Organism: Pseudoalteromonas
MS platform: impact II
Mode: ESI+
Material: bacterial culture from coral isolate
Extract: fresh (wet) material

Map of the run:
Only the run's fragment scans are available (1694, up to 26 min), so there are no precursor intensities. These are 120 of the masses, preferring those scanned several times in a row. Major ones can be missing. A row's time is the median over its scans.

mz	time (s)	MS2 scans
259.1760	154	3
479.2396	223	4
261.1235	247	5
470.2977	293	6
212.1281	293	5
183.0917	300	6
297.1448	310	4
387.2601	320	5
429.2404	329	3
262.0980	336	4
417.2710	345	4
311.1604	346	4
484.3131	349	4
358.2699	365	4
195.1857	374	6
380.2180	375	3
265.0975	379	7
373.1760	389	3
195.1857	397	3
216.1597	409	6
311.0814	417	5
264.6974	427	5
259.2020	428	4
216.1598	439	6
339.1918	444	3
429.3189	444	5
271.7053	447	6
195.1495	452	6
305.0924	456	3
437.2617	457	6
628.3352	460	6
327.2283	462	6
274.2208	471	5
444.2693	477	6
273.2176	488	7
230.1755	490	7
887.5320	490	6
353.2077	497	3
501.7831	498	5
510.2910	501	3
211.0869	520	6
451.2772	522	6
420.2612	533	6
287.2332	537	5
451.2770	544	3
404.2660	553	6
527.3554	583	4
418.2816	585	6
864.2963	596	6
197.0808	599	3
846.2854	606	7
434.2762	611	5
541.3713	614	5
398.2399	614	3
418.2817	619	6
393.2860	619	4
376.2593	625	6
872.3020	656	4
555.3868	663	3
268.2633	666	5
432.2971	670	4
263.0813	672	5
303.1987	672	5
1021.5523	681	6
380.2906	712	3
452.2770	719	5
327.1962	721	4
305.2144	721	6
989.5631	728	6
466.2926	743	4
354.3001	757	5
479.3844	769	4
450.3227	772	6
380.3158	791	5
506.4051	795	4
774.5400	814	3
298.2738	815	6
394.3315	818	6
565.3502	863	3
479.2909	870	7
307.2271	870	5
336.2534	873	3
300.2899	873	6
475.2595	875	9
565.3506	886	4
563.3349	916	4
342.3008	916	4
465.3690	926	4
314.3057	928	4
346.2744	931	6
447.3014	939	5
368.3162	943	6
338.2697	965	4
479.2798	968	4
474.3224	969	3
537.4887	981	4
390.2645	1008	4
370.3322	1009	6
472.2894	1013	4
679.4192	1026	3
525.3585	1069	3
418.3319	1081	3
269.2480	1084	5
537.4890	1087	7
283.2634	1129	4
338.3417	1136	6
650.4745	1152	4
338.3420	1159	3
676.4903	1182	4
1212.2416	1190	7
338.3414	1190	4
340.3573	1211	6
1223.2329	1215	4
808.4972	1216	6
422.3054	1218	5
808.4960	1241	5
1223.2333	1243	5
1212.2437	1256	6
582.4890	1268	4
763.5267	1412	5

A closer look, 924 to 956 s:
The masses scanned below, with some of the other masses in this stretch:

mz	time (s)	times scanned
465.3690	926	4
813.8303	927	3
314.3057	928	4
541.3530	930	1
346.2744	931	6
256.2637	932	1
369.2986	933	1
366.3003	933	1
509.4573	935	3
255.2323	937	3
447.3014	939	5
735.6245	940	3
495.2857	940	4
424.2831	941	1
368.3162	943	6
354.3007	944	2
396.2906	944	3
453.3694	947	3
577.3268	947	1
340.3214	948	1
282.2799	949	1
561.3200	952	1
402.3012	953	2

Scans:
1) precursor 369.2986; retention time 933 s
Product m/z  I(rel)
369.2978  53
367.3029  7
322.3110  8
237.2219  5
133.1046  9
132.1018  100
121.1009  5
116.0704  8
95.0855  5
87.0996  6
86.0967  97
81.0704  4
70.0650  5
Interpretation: Low-mass fragments fit 132.1018 C6H14NO2+, 116.0704 C5H10NO2+, 86.0967 C5H12N+. Possible markers: 86.0967 (leucine or isoleucine immonium). No confident formula. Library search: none.

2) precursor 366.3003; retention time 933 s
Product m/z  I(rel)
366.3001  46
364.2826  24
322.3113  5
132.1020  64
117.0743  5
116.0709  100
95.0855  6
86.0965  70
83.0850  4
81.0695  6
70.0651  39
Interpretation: Fragments: 132.1020 C6H14NO2+, 116.0709 C5H10NO2+, 86.0965 C5H12N+, 70.0651 C4H8N+. Tentatively the lipid FA 16:2 amide of leucine (C22H39NO3, [M+H]+).

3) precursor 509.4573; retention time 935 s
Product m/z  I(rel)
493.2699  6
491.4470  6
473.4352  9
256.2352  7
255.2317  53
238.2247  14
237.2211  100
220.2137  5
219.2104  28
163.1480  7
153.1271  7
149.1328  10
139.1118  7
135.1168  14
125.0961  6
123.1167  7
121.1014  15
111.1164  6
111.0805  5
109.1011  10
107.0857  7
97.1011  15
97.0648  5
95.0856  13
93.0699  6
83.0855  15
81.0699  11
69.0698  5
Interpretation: Peaks explained: 255.2317 C16H31O2+, 237.2211 C16H29O+, 219.2104 C16H27+, 121.1014 C9H13+, 97.1011 C7H13+, 83.0855 C6H11+. The ion is C32H61O4+.

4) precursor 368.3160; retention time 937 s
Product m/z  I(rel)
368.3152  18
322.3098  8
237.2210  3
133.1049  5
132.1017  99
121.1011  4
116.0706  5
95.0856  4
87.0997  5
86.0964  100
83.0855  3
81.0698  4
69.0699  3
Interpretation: Assigned ions: 132.1017 C6H14NO2+, 86.0964 C5H12N+. The ion is C22H42NO3+. Likely class: Carboxylic acids and derivatives.

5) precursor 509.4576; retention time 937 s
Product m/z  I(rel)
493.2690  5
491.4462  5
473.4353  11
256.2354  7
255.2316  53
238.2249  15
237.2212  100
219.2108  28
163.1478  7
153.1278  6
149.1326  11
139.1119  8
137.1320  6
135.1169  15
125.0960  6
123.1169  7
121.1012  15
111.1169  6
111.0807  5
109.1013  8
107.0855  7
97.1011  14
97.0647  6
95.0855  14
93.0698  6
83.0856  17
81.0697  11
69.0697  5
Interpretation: Fragment formulas: 255.2316 C16H31O2+, 237.2212 C16H29O+, 219.2108 C16H27+, 135.1169 C10H15+, 121.1012 C9H13+, 83.0856 C6H11+. The ion is C32H61O4+.

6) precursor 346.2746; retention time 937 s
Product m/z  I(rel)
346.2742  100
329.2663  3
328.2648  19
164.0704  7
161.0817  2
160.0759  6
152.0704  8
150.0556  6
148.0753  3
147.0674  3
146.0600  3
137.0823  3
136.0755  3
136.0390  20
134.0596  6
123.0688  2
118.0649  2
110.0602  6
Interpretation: Assigned ions: 328.2648 C22H34NO+, 136.0390 C7H6NO2+. Likely formula C22H35NO2 ([M+H]+, ion C22H36NO2+).

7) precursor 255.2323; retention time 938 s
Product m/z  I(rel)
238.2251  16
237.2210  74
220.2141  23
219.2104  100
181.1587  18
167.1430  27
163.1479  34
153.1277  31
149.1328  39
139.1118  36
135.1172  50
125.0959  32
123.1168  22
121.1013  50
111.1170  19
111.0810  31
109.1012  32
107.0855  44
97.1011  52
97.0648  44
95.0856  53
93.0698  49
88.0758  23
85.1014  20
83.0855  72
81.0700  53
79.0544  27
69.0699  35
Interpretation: Assigned ions: 237.2210 C16H29O+, 219.2104 C16H27+, 95.0856 C7H11+, 83.0855 C6H11+. The ion is C16H31O2+.

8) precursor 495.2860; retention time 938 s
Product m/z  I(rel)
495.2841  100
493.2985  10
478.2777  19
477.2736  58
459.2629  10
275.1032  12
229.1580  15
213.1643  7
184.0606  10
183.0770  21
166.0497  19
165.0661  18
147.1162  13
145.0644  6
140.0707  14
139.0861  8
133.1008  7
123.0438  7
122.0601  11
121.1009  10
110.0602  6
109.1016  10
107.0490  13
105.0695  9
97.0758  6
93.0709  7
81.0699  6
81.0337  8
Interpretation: Fragments: 477.2736 C29H37N2O4+, 229.1580 C16H21O+, 183.0770 C8H11N2O3+, 166.0497 C8H8NO3+, 165.0661 C8H9N2O2+, 140.0707 C7H10NO2+. Likely formula C29H38N2O5 ([M+H]+, ion C29H39N2O5+).
Ranked candidates for C29H38N2O5 [M+H]+: Ikarugamycin epoxide, CCC1C(C)CC2C3CC4C=CC(O)=C5C(=O)NC(CCCNC(=O)C=CCC4C3C3OC3C12)C5=O 13%; Xanthobaccin C, CCC1CC2CC3C4CC=CC(=O)NCCCC5NC(=O)C(=C5O)C(=O)C=CC4CC(=O)C3C2C1C 13%; not listed 74%

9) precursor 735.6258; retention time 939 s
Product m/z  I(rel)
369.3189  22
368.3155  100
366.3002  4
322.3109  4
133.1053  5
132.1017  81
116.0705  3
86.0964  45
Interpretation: Fragment formulas: 368.3155 C22H42NO3+, 132.1017 C6H14NO2+, 86.0964 C5H12N+. The ion is C44H83N2O6+. Likely class: Carboxylic acids and derivatives.

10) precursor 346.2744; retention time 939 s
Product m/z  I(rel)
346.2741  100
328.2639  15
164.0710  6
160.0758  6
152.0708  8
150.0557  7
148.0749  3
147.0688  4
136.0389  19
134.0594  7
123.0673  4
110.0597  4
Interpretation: Assigned ions: 328.2639 C22H34NO+, 152.0708 C8H10NO2+, 136.0389 C7H6NO2+. Likely formula C22H35NO2 ([M+H]+, ion C22H36NO2+).

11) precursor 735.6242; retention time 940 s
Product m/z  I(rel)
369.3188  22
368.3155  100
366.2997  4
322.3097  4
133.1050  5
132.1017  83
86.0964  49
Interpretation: The ion is C44H83N2O6+. Likely class: Carboxylic acids and derivatives.

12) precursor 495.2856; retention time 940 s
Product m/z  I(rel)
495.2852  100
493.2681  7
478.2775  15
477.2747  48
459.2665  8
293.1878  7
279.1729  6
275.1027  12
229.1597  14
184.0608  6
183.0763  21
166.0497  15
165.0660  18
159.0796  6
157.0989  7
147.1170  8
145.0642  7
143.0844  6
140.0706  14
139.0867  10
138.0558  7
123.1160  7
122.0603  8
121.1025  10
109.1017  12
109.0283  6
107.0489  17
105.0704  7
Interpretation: Fragments: 477.2747 C29H37N2O4+, 183.0763 C8H11N2O3+. Likely formula C29H38N2O5 ([M+H]+, ion C29H39N2O5+).
Ranked candidates for C29H38N2O5 [M+H]+: Ikarugamycin epoxide, CCC1C(C)CC2C3CC4C=CC(O)=C5C(=O)NC(CCCNC(=O)C=CCC4C3C3OC3C12)C5=O 13%; Xanthobaccin C, CCC1CC2CC3C4CC=CC(=O)NCCCC5NC(=O)C(=C5O)C(=O)C=CC4CC(=O)C3C2C1C 13%; not listed 74%

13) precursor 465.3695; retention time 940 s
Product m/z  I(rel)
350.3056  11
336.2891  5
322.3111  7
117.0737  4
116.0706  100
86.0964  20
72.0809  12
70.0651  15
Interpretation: Assigned product ions: 116.0706 C5H10NO2+, 86.0964 C5H12N+, 70.0651 C4H8N+. Likely formula C27H48N2O4 ([M+H]+, ion C27H49N2O4+). Likely class: Carboxylic acids and derivatives.

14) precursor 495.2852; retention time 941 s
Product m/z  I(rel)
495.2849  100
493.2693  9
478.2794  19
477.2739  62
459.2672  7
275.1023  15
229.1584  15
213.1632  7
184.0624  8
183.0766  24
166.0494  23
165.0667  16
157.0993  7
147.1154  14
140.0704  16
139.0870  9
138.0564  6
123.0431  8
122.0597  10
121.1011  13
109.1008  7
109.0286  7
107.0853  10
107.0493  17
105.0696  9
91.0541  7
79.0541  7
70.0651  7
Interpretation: Peaks explained: 477.2739 C29H37N2O4+, 183.0766 C8H11N2O3+, 166.0494 C8H8NO3+, 165.0667 C8H9N2O2+, 140.0704 C7H10NO2+, 107.0493 C7H7O+. Likely formula C29H38N2O5 ([M+H]+, ion C29H39N2O5+).
Ranked candidates for C29H38N2O5 [M+H]+: Ikarugamycin epoxide, CCC1C(C)CC2C3CC4C=CC(O)=C5C(=O)NC(CCCNC(=O)C=CCC4C3C3OC3C12)C5=O 11%; Xanthobaccin C, CCC1CC2CC3C4CC=CC(=O)NCCCC5NC(=O)C(=C5O)C(=O)C=CC4CC(=O)C3C2C1C 6%; not listed 83%

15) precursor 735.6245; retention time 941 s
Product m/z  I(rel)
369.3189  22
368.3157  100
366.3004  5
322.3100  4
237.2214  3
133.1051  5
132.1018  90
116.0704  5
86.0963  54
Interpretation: Assigned product ions: 368.3157 C22H42NO3+, 366.3004 C22H40NO3+, 132.1018 C6H14NO2+, 86.0963 C5H12N+. The ion is C44H83N2O6+. Likely class: Carboxylic acids and derivatives.

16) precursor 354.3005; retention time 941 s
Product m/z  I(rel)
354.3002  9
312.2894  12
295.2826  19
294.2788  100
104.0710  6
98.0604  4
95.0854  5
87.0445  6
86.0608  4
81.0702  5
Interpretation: Fragments: 312.2894 C19H38NO2+, 294.2788 C19H36NO+. The ion is C21H40NO3+.

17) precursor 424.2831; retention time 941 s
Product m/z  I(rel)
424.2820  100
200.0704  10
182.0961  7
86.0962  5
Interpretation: Tentative composition C27H38NO3+. A better scan would help confirm this.

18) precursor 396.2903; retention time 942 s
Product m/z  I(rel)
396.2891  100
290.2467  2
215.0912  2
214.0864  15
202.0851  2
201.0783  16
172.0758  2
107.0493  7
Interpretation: Tentative composition C26H38NO2+.

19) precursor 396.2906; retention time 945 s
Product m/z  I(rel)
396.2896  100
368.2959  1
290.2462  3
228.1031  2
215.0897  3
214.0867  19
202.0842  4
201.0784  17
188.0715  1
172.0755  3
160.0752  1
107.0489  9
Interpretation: Assigned product ions: 214.0867 C13H12NO2+, 172.0755 C11H10NO+, 107.0489 C7H7O+. Tentative composition C26H38NO2+.

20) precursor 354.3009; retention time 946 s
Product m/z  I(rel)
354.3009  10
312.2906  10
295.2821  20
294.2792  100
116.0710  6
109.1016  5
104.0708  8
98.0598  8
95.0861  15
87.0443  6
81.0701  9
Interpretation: Peaks explained: 294.2792 C19H36NO+, 95.0861 C7H11+. The ion is C21H40NO3+.

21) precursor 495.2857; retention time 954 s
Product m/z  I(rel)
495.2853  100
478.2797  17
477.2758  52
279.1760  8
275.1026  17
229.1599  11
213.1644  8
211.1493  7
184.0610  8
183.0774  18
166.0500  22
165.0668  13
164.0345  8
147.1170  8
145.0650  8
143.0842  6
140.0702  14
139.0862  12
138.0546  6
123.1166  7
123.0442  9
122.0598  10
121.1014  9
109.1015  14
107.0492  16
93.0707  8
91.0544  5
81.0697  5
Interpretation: Fragment formulas: 477.2758 C29H37N2O4+, 275.1026 C14H15N2O4+, 166.0500 C8H8NO3+. Likely formula C29H38N2O5 ([M+H]+, ion C29H39N2O5+).
Ranked candidates for C29H38N2O5 [M+H]+: Ikarugamycin epoxide, CCC1C(C)CC2C3CC4C=CC(O)=C5C(=O)NC(CCCNC(=O)C=CCC4C3C3OC3C12)C5=O 13%; Xanthobaccin C, CCC1CC2CC3C4CC=CC(=O)NCCCC5NC(=O)C(=C5O)C(=O)C=CC4CC(=O)C3C2C1C 13%; not listed 74%

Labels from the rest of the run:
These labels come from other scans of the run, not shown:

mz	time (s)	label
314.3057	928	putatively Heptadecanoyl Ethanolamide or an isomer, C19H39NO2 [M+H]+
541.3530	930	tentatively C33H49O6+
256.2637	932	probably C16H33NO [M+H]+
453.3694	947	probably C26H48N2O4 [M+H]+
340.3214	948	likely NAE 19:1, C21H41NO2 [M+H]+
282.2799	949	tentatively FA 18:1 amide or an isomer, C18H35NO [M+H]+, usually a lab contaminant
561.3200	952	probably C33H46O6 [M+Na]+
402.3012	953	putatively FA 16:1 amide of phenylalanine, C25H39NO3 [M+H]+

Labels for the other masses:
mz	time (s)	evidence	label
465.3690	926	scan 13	probably C27H48N2O4 [M+H]+
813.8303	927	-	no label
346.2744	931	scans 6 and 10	probably C22H35NO2 [M+H]+
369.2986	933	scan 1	no label
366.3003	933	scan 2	tentatively FA 16:2 amide of leucine, C22H39NO3 [M+H]+
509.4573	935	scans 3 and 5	C32H61O4+
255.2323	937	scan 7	C16H31O2+
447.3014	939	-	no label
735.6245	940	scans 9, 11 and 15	C44H83N2O6+
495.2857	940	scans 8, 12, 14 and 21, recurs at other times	probably C29H38N2O5 [M+H]+ (perhaps background, or a peak's tail)
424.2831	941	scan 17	tentatively C27H38NO3+
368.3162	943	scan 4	C22H42NO3+
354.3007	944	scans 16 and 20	C21H40NO3+
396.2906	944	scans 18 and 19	tentatively C26H38NO2+
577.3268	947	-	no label